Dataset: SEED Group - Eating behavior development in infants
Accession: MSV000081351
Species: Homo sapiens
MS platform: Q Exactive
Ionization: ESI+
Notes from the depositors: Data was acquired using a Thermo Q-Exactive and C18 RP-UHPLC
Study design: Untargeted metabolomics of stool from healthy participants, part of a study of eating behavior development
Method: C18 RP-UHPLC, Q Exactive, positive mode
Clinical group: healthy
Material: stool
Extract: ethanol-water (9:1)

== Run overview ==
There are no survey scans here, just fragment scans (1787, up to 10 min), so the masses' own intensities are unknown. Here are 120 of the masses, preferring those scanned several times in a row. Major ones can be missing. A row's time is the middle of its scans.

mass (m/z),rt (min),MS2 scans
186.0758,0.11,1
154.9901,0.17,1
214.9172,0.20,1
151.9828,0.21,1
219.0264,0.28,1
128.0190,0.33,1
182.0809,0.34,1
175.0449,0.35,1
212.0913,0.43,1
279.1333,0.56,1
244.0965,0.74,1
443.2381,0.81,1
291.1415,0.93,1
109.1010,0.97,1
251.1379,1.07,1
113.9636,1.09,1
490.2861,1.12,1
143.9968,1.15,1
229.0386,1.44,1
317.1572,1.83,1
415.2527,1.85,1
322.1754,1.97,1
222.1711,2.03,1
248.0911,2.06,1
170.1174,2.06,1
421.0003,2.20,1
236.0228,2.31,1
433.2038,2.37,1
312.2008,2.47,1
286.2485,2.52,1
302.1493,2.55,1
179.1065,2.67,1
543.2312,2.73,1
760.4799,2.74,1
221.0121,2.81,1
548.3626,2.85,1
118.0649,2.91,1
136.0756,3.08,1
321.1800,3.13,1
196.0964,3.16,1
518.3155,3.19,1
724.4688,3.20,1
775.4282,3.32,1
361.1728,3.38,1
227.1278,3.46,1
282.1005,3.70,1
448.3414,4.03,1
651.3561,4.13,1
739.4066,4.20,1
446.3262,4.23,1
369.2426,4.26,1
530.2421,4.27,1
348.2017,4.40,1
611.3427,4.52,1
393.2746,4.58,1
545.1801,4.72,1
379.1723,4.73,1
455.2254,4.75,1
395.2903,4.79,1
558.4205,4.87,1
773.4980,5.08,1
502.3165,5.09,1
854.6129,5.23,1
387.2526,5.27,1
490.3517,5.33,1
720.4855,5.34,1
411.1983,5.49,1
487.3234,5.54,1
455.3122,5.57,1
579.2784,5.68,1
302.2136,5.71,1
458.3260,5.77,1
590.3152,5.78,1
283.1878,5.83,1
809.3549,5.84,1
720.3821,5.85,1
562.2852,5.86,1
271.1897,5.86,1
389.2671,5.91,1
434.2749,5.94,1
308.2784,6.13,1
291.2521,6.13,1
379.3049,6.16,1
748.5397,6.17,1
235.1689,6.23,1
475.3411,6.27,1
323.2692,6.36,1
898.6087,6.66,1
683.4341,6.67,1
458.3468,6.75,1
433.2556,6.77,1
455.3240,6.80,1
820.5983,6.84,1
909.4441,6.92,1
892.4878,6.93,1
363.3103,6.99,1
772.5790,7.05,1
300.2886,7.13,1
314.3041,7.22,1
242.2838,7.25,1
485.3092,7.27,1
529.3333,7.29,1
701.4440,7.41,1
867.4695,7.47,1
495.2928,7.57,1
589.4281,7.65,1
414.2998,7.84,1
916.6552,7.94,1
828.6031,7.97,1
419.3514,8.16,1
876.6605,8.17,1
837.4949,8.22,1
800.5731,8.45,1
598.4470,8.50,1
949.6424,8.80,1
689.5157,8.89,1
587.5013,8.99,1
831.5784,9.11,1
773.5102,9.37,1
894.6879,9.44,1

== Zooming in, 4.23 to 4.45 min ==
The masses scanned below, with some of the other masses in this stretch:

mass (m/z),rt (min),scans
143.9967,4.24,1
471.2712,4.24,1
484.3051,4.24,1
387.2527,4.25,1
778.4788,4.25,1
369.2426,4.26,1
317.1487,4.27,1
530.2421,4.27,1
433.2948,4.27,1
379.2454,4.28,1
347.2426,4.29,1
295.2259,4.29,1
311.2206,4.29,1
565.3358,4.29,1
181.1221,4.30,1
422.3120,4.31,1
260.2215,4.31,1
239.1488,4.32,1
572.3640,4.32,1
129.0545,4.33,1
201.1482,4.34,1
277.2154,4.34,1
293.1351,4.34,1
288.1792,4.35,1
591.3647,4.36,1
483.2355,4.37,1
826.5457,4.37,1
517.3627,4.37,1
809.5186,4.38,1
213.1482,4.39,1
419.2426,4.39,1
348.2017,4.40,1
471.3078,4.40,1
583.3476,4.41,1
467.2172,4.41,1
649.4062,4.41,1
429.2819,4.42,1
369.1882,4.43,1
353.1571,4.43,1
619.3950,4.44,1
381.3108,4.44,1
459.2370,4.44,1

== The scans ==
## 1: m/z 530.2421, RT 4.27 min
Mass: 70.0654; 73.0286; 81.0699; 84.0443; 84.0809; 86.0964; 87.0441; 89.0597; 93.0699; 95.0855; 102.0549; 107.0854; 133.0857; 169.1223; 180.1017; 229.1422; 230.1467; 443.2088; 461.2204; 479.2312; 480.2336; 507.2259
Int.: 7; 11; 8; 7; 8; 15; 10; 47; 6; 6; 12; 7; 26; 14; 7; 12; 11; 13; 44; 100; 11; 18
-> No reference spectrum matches. Tentative formulas, best first: C25H40NO9S+, score 0.51. Assuming C25H40NO9S+: fragments: 461.2204 C22H37O8S+, 443.2088 C22H35O7S+, 229.1422 C12H21O4+, 180.1017 C10H14NO2+, 169.1223 C10H17O2+, 107.0854 C8H11+, 95.0855 C7H11+, 93.0699 C7H9+, 89.0597 C4H9O2+, 87.0441 C4H7O2+, 81.0699 C6H9+, 73.0286 C3H5O2+.

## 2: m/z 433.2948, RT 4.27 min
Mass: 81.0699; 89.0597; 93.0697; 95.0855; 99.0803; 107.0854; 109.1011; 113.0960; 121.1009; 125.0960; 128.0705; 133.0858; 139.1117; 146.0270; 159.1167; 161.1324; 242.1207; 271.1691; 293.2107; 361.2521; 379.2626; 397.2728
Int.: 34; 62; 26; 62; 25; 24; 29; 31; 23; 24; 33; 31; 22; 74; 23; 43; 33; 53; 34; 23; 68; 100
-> Ion formula C26H41O5+; adduct and structure open. Estimated probability 0.99.
Peak assignments:
  397.2728: C26H37O3+
  379.2626: C26H35O2+
  361.2521: C26H33O+
  293.2107: C18H29O3+
  271.1691: C18H23O2+
  161.1324: C12H17+
  159.1167: C12H15+
  139.1117: C9H15O+
  125.0960: C8H13O+
  121.1009: C9H13+
  113.0960: C7H13O+
  109.1011: C8H13+
  107.0854: C8H11+
  99.0803: C6H11O+
  95.0855: C7H11+
  93.0697: C7H9+
  81.0699: C6H9+

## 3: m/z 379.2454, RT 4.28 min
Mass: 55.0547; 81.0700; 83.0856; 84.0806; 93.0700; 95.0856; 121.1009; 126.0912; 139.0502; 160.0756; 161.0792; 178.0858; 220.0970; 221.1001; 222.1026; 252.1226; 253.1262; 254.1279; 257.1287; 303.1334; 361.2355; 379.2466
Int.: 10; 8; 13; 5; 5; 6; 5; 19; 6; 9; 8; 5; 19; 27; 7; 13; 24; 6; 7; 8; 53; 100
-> Tentative composition C22H35O5+. This scan alone may not settle the call.

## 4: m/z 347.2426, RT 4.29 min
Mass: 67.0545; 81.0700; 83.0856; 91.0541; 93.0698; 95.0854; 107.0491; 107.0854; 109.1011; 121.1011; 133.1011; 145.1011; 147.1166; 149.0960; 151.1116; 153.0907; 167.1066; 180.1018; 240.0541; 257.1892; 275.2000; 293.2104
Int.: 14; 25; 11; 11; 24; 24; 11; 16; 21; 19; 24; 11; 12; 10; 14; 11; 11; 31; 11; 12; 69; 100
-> C18H35O6+; most likely C18H34O6 as [M+H]+. No structure assigned. Estimated probability 0.98. Likely class: Fatty Acyls.
Peak assignments:
  293.2104: C18H29O3+
  275.2000: C18H27O2+
  257.1892: C18H25O+
  167.1066: C10H15O2+
  153.0907: C9H13O2+
  151.1116: C10H15O+
  149.0960: C10H13O+
  147.1166: C11H15+
  145.1011: C11H13+
  121.1011: C9H13+
  109.1011: C8H13+
  107.0854: C8H11+
  107.0491: C7H7O+
  95.0854: C7H11+
  93.0698: C7H9+
  91.0541: C7H7+
  83.0856: C6H11+
  81.0700: C6H9+
  67.0545: C5H7+

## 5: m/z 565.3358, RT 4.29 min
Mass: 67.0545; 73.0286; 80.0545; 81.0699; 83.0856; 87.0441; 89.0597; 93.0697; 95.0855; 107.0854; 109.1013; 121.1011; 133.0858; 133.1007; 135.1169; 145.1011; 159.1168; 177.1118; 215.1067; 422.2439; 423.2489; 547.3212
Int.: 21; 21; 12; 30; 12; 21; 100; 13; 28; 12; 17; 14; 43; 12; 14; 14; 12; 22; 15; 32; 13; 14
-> Tentative composition C31H49O9+. Estimated probability 0.56.
Peak assignments:
  215.1067: C14H15O2+
  159.1168: C12H15+
  145.1011: C11H13+
  135.1169: C10H15+
  121.1011: C9H13+
  109.1013: C8H13+
  107.0854: C8H11+
  95.0855: C7H11+
  93.0697: C7H9+
  87.0441: C4H7O2+
  83.0856: C6H11+
  81.0699: C6H9+
  73.0286: C3H5O2+
  67.0545: C5H7+

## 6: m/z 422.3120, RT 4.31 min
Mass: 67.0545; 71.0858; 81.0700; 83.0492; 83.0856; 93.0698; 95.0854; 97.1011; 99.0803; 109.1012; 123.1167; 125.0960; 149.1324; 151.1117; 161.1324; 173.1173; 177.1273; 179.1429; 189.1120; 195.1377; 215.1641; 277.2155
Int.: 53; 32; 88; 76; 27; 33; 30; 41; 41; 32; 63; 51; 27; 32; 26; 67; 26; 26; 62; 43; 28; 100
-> Probably MG 18:1;O3, C21H40O7, as [M+NH4]+. Estimated probability 0.83.
Peak assignments:
  277.2155: C18H29O2+
  215.1641: C12H23O3+
  195.1377: C12H19O2+
  189.1120: C9H17O4+
  179.1429: C12H19O+
  177.1273: C12H17O+
  173.1173: C9H17O3+
  161.1324: C12H17+
  151.1117: C10H15O+
  149.1324: C11H17+
  125.0960: C8H13O+
  123.1167: C9H15+
  109.1012: C8H13+
  99.0803: C6H11O+
  97.1011: C7H13+
  95.0854: C7H11+
  93.0698: C7H9+
  83.0856: C6H11+
  83.0492: C5H7O+
  81.0700: C6H9+
  71.0858: C5H11+
  67.0545: C5H7+

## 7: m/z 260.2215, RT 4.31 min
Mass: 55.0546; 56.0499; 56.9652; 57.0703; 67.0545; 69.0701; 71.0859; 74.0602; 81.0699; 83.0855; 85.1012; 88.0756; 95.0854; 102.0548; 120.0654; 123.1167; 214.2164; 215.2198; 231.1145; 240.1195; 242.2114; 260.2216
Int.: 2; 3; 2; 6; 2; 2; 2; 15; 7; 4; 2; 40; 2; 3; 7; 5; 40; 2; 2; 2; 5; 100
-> C14H30NO3+; most likely C14H29NO3 as [M+H]+. No structure assigned. Estimated probability 0.98. Likely class: Carboxylic acids and derivatives.
Chance of each structure for C14H29NO3 [M+H]+:
  CCCCCCCCCCN(CCO)CC(=O)O (in silico) 0.07
  CCCCCCCCCCNC(C(=O)O)C(C)O 0.04
  something else 0.89
Peak assignments:
  260.2216: C14H30NO3+ precursor
  242.2114: C14H28NO2+
  214.2164: C13H28NO+
  123.1167: C9H15+
  120.0654: C4H10NO3+
  102.0548: C4H8NO2+
  95.0854: C7H11+
  88.0756: C4H10NO+
  85.1012: C6H13+
  83.0855: C6H11+
  81.0699: C6H9+
  74.0602: C3H8NO+
  71.0859: C5H11+
  69.0701: C5H9+
  67.0545: C5H7+
  57.0703: C4H9+
  56.0499: C3H6N+
  55.0546: C4H7+

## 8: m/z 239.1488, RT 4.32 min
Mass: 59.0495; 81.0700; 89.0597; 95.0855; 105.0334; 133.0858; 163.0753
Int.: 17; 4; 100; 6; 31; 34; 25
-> [M+H]+ of C10H22O6; probably pentaethylene glycol, OCCOCCOCCOCCOCCO or a near isomer. Estimated probability 0.71.
Chance of each structure for C10H22O6 [M+H]+:
  pentaethylene glycol, OCCOCCOCCOCCOCCO 0.33
  something else 0.67
Peak assignments:
  105.0334: C7H5O+
  95.0855: C7H11+
  89.0597: C4H9O2+
  81.0700: C6H9+
  59.0495: C3H7O+

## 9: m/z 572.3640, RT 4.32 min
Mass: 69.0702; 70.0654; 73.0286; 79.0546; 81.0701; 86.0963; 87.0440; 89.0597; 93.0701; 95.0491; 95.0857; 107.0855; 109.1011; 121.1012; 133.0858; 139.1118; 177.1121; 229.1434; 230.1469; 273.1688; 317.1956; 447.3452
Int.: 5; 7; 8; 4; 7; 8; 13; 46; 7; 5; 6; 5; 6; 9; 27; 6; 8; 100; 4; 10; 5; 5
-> C26H54NO12+; most likely C26H50O12 as [M+NH4]+. No structure assigned. Estimated probability 0.77.
Chance of each structure for C26H50O12 [M+NH4]+:
  O=C(CCCCCCCCC(=O)OCCOCCOCCOCCO)OCCOCCOCCOCCO 0.17
  O=C(O)CCCCCCCCC(=O)OCCOCCOCCOCCOCCOCCOCCOCCO (in silico) 0.05
  something else 0.78
Peak assignments:
  273.1688: C14H25O5+
  229.1434: C12H21O4+
  177.1121: C8H17O4+
  139.1118: C9H15O+
  121.1012: C9H13+
  109.1011: C8H13+
  107.0855: C8H11+
  95.0857: C7H11+
  95.0491: C6H7O+
  93.0701: C7H9+
  89.0597: C4H9O2+
  87.0440: C4H7O2+
  81.0701: C6H9+
  79.0546: C6H7+
  73.0286: C3H5O2+
  69.0702: C5H9+

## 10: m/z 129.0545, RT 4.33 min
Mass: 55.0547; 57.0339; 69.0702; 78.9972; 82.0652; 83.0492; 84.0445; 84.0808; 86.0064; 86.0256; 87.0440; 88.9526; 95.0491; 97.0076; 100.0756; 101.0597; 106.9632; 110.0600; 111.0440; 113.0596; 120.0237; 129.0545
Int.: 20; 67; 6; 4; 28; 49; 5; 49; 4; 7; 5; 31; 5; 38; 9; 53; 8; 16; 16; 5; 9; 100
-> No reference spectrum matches. No confident formula. Losses from the precursor: H2O to 111.0440, CO to 101.0597, CH2O2 to 83.0492, C2H2O3 to 55.0547. Low-mass fragments fit 95.0491 C6H7O+, 87.0440 C4H7O2+, 84.0445 C4H6NO+, 83.0492 C5H7O+, 69.0702 C5H9+, 57.0339 C3H5O+, 55.0547 C4H7+.

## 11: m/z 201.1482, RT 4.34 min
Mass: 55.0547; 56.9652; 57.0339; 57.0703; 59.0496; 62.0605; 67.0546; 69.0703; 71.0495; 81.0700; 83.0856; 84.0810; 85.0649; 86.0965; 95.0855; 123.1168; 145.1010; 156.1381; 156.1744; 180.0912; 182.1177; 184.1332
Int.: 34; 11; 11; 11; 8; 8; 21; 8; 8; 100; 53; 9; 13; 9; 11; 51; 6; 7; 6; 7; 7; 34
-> C11H21O3+; most likely C11H20O3 as [M+H]+. No structure assigned. Estimated probability 0.86.
Peak assignments:
  123.1168: C9H15+
  95.0855: C7H11+
  85.0649: C5H9O+
  83.0856: C6H11+
  81.0700: C6H9+
  71.0495: C4H7O+
  69.0703: C5H9+
  67.0546: C5H7+
  59.0496: C3H7O+
  57.0703: C4H9+
  57.0339: C3H5O+
  55.0547: C4H7+

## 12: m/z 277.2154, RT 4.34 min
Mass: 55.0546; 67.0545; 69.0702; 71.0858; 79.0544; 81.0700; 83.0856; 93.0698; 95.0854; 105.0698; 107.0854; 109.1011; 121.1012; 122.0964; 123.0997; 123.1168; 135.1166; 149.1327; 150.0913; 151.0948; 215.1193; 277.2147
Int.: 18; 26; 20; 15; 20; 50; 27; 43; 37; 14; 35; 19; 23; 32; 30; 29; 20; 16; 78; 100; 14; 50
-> Ion formula C18H29O2+; adduct and structure open. Estimated probability 1.00.
Peak assignments:
  277.2147: C18H29O2+ precursor
  149.1327: C11H17+
  135.1166: C10H15+
  123.1168: C9H15+
  121.1012: C9H13+
  109.1011: C8H13+
  107.0854: C8H11+
  105.0698: C8H9+
  95.0854: C7H11+
  93.0698: C7H9+
  83.0856: C6H11+
  81.0700: C6H9+
  79.0544: C6H7+
  71.0858: C5H11+
  69.0702: C5H9+
  67.0545: C5H7+
  55.0546: C4H7+

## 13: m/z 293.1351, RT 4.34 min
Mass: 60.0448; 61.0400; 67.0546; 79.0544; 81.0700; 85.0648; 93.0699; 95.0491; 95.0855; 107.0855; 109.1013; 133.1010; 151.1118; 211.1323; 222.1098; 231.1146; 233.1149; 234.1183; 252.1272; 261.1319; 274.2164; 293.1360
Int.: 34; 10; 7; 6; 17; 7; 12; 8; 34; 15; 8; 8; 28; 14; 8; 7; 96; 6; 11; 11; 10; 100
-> Tentative composition C14H22NaO5+. Estimated probability 0.69.
Peak assignments:
  293.1360: C14H22NaO5+ precursor
  233.1149: C12H18NaO3+
  211.1323: C12H19O3+
  151.1118: C10H15O+
  109.1013: C8H13+
  107.0855: C8H11+
  95.0855: C7H11+
  95.0491: C6H7O+
  93.0699: C7H9+
  85.0648: C5H9O+
  81.0700: C6H9+
  79.0544: C6H7+
  67.0546: C5H7+

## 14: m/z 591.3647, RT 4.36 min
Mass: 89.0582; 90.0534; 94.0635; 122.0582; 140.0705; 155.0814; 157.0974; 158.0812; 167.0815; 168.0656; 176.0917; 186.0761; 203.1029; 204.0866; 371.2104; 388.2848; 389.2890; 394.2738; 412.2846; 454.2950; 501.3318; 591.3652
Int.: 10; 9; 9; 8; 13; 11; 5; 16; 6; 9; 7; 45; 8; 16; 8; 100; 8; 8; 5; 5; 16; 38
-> Tentative composition C32H51N2O8+. This scan alone may not settle the call. Estimated probability 0.73.
Peak assignments:
  591.3652: C32H51N2O8+ precursor
  501.3318: C29H45N2O5+
  454.2950: C28H40NO4+
  412.2846: C26H38NO3+
  394.2738: C26H36NO2+
  388.2848: C24H38NO3+
  204.0866: C8H14NO5+
  203.1029: C8H15N2O4+
  186.0761: C8H12NO4+
  176.0917: C7H14NO4+
  168.0656: C8H10NO3+
  167.0815: C8H11N2O2+
  158.0812: C7H12NO3+
  157.0974: C7H13N2O2+
  155.0814: C7H11N2O2+
  140.0705: C7H10NO2+

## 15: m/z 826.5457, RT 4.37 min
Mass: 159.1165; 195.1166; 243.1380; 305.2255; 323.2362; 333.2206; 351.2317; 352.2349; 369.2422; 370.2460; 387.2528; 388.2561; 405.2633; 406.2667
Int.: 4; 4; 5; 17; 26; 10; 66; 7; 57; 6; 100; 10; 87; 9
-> [2M+NH4]+ of C24H36O5; a weak lead is 3a-7,12-diketo-cholanic-acid, CC(CCC(=O)O)C1CCC2C3C(=O)CC4CC(O)CCC4(C)C3CC(=O)C12C or something close to it. Estimated probability 0.61. Likely class: Steroids and steroid derivatives. This ion alone may not settle the call.
Peak assignments:
  405.2633: C24H37O5+
  387.2528: C24H35O4+
  369.2422: C24H33O3+
  351.2317: C24H31O2+
  333.2206: C24H29O+
  323.2362: C23H31O+
  305.2255: C23H29+
  243.1380: C16H19O2+
  195.1166: C15H15+
  159.1165: C12H15+

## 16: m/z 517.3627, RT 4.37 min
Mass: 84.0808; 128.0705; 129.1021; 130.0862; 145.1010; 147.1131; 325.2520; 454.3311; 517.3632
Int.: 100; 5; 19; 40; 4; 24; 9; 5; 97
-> Tentative composition C30H49N2O5+. Estimated probability 0.68.
Chance of each structure for C30H48N2O5 [M+H]+:
  CC(CCC(=O)NC(CCCCN)C(=O)O)C1CCC2C3CCC4CC(=O)CCC4(C)C3CC(=O)C12C (in silico) 0.10
  CC(CCC(=O)NC(CCCCN)C(=O)O)C1CCC2C3C(=O)CC4CCCCC4(C)C3CC(=O)C12C (in silico) 0.04
  something else 0.86
Peak assignments:
  517.3632: C30H49N2O5+ precursor
  454.3311: C29H44NO3+
  325.2520: C23H33O+
  147.1131: C6H15N2O2+
  145.1010: C11H13+
  130.0862: C6H12NO2+
  129.1021: C6H13N2O+
  128.0705: C6H10NO2+
  84.0808: C5H10N+

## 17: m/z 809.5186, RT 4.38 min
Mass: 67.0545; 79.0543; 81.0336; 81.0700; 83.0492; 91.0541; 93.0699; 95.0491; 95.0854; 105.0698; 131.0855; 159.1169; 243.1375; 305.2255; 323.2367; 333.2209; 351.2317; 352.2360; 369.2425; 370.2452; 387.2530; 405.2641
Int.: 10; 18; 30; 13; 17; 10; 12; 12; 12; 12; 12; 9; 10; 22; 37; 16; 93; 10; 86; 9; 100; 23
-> Appears at about the same time as scan 15, and together they fit one molecule, C24H36O5, as [2M+NH4]+ there and [2M+H]+ here. The ion is then C48H73O10+.
Peak assignments:
  405.2641: C24H37O5+
  387.2530: C24H35O4+
  369.2425: C24H33O3+
  351.2317: C24H31O2+
  333.2209: C24H29O+
  323.2367: C23H31O+
  305.2255: C23H29+
  243.1375: C16H19O2+
  159.1169: C12H15+
  131.0855: C10H11+
  105.0698: C8H9+
  95.0854: C7H11+
  95.0491: C6H7O+
  93.0699: C7H9+
  91.0541: C7H7+
  83.0492: C5H7O+
  81.0700: C6H9+
  81.0336: C5H5O+
  79.0543: C6H7+
  67.0545: C5H7+

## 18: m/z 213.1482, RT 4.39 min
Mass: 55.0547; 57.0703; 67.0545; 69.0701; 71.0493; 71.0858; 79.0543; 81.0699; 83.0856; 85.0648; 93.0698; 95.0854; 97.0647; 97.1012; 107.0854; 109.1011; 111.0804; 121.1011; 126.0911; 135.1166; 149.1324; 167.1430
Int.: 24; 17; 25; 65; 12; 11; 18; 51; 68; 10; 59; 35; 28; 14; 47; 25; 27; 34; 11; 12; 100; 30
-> Dodecanedioic acid, C12H22O4, [M+H-H2O]+, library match (level 2). SMILES C(CCCCCCCC(=O)O)CCC(=O)O Chain isomers are possible. Compound class: Lipids and lipid-like molecules / Fatty Acyls.
Peak assignments:
  167.1430: C11H19O+
  149.1324: C11H17+
  135.1166: C10H15+
  121.1011: C9H13+
  111.0804: C7H11O+
  109.1011: C8H13+
  107.0854: C8H11+
  97.1012: C7H13+
  97.0647: C6H9O+
  95.0854: C7H11+
  93.0698: C7H9+
  85.0648: C5H9O+
  83.0856: C6H11+
  81.0699: C6H9+
  79.0543: C6H7+
  71.0858: C5H11+
  71.0493: C4H7O+
  69.0701: C5H9+
  67.0545: C5H7+
  57.0703: C4H9+
  55.0547: C4H7+

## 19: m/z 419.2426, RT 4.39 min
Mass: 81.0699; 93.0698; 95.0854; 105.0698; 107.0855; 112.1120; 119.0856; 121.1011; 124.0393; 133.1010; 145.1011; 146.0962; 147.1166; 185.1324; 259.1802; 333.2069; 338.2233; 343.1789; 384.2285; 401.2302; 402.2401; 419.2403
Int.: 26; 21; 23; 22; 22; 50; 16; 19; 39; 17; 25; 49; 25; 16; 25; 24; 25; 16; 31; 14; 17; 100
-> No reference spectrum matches. Tentative formulas, best first: C25H31N4O2+, score 0.22. Low-mass fragments fit 147.1166 C11H15+, 146.0962 C10H12N+, 145.1011 C11H13+, 124.0393 C6H6NO2+, 121.1011 C9H13+, 119.0856 C9H11+, 112.1120 C7H14N+, 107.0855 C8H11+, 105.0698 C8H9+, 95.0854 C7H11+, 93.0698 C7H9+, 81.0699 C6H9+.

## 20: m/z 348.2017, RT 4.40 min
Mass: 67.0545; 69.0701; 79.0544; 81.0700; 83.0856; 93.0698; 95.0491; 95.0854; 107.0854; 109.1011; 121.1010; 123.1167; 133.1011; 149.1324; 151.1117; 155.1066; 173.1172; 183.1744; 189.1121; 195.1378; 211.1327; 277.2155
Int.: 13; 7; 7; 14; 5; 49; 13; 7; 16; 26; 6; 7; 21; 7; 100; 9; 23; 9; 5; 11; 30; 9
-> C16H30NO7+; most likely C16H26O7 as [M+NH4]+. No structure assigned. Estimated probability 0.90.
Peak assignments:
  211.1327: C12H19O3+
  195.1378: C12H19O2+
  189.1121: C9H17O4+
  183.1744: C12H23O+
  173.1172: C9H17O3+
  155.1066: C9H15O2+
  151.1117: C10H15O+
  149.1324: C11H17+
  123.1167: C9H15+
  121.1010: C9H13+
  109.1011: C8H13+
  107.0854: C8H11+
  95.0854: C7H11+
  95.0491: C6H7O+
  93.0698: C7H9+
  83.0856: C6H11+
  81.0700: C6H9+
  79.0544: C6H7+
  69.0701: C5H9+
  67.0545: C5H7+

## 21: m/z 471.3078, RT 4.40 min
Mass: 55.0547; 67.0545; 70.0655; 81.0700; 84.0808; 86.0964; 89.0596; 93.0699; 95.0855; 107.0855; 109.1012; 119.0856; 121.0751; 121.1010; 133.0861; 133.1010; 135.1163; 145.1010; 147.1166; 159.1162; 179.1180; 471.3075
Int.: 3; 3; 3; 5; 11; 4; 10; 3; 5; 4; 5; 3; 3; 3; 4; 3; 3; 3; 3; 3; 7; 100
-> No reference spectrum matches. No confident formula. Low-mass fragments fit 159.1162 C12H15+, 147.1166 C11H15+, 145.1010 C11H13+, 135.1163 C10H15+, 121.1010 C9H13+, 121.0751 C7H9N2+, 119.0856 C9H11+, 109.1012 C8H13+, 107.0855 C8H11+, 95.0855 C7H11+, 93.0699 C7H9+, 89.0596 C4H9O2+, 86.0964 C5H12N+, 84.0808 C5H10N+, 81.0700 C6H9+, 70.0655 C4H8N+, 67.0545 C5H7+, 55.0547 C4H7+.

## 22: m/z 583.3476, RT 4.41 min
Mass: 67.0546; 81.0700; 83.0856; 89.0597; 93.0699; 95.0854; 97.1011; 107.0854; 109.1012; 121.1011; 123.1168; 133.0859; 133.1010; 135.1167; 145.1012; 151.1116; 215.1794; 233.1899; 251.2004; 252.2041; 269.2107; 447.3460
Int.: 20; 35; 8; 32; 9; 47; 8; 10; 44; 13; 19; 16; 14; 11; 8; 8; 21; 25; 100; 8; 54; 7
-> C31H51O10+; most likely C31H50O10 as [M+H]+. No structure assigned. Estimated probability 0.71.
Peak assignments:
  447.3460: C28H47O4+
  269.2107: C16H29O3+
  251.2004: C16H27O2+
  233.1899: C16H25O+
  215.1794: C16H23+
  151.1116: C10H15O+
  145.1012: C11H13+
  135.1167: C10H15+
  123.1168: C9H15+
  121.1011: C9H13+
  109.1012: C8H13+
  107.0854: C8H11+
  97.1011: C7H13+
  95.0854: C7H11+
  93.0699: C7H9+
  89.0597: C4H9O2+
  83.0856: C6H11+
  81.0700: C6H9+
  67.0546: C5H7+

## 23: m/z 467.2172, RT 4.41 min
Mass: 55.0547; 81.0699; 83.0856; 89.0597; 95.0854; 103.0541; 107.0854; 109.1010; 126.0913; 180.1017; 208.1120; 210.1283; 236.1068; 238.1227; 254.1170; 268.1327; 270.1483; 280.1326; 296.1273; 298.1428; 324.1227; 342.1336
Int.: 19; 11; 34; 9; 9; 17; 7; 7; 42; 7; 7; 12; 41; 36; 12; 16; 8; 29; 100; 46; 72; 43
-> Ion formula C26H31N2O6+; adduct and structure open. Estimated probability 0.95.
Peak assignments:
  342.1336: C19H20NO5+
  324.1227: C19H18NO4+
  298.1428: C18H20NO3+
  296.1273: C18H18NO3+
  280.1326: C18H18NO2+
  270.1483: C17H20NO2+
  268.1327: C17H18NO2+
  254.1170: C16H16NO2+
  238.1227: C16H16NO+
  236.1068: C16H14NO+
  210.1283: C15H16N+
  208.1120: C15H14N+
  180.1017: C10H14NO2+
  126.0913: C7H12NO+
  109.1010: C8H13+
  107.0854: C8H11+
  103.0541: C8H7+
  95.0854: C7H11+
  83.0856: C6H11+
  81.0699: C6H9+
  55.0547: C4H7+

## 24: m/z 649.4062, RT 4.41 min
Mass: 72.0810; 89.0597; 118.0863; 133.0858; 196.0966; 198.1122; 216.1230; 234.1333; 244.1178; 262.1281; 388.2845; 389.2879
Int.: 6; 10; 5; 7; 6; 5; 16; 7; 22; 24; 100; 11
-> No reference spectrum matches. Tentative formulas, best first: C35H57N2O9+, score 0.09. Low-mass fragments fit 118.0863 C5H12NO2+, 89.0597 C4H9O2+, 72.0810 C4H10N+.

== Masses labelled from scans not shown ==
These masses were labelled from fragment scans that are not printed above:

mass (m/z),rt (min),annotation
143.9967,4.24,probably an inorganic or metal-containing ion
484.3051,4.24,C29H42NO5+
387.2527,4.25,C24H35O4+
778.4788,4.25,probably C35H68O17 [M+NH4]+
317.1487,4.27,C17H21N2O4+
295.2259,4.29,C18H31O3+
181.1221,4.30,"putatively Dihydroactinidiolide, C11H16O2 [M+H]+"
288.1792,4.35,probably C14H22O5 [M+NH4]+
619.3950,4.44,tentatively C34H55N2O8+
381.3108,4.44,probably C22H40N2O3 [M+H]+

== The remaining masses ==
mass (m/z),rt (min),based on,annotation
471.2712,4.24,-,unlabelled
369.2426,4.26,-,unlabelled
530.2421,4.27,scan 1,unlabelled
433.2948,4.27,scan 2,C26H41O5+
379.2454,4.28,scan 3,tentatively C22H35O5+
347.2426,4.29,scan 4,probably C18H34O6 [M+H]+
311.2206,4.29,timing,probably [M+H-2H2O]+ of the molecule that gives 347.2426 (C18H34O6)
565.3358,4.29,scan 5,tentatively C31H49O9+
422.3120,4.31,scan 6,"likely MG 18:1;O3, C21H40O7 [M+NH4]+"
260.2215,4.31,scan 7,probably C14H29NO3 [M+H]+
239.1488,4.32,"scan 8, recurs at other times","likely pentaethylene glycol or an isomer, C10H22O6 [M+H]+, usually a lab contaminant (perhaps background, or a peak's tail)"
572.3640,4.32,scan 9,probably C26H50O12 [M+NH4]+
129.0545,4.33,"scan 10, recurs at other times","unlabelled (perhaps background, or a peak's tail)"
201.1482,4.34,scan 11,probably C11H20O3 [M+H]+
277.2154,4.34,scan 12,C18H29O2+
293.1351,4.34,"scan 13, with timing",probably [M+Na]+ of the molecule that gives 288.1792 (C14H22O5)
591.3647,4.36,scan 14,tentatively C32H51N2O8+
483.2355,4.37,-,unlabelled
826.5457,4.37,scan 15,"tentatively 3a-7,12-diketo-cholanic-acid or an isomer, C24H36O5 [2M+NH4]+"
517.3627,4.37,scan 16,tentatively C30H49N2O5+
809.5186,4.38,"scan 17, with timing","probably [2M+H]+ of the molecule that gives 826.5457 (tentatively 3a-7,12-diketo-cholanic-acid or an isomer)"
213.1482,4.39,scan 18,"putatively Dodecanedioic acid or an isomer, C12H22O4 [M+H-H2O]+"
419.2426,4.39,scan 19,unlabelled
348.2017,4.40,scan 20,probably C16H26O7 [M+NH4]+
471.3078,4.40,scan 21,unlabelled
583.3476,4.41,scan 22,probably C31H50O10 [M+H]+
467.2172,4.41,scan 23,C26H31N2O6+
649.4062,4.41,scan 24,unlabelled
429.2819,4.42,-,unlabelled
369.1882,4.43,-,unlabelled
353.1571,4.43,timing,probably [M+Na]+ of the molecule that gives 348.2017 (C16H26O7)
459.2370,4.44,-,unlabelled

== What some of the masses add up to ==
- At 4.29 min, 2 masses probably come from one molecule, C18H34O6: 347.2426 [M+H]+ and 311.2206 [M+H-2H2O]+.
- At 4.35 min, 2 masses probably come from one molecule, C14H22O5: 288.1792 [M+NH4]+ and 293.1351 [M+Na]+.
- At 4.37 min, 2 masses probably come from one molecule, tentatively 3a-7,12-diketo-cholanic-acid or an isomer (C24H36O5): 826.5457 [2M+NH4]+ and 809.5186 [2M+H]+.
- At 4.40 min, 2 masses probably come from one molecule, C16H26O7: 348.2017 [M+NH4]+ and 353.1571 [M+Na]+.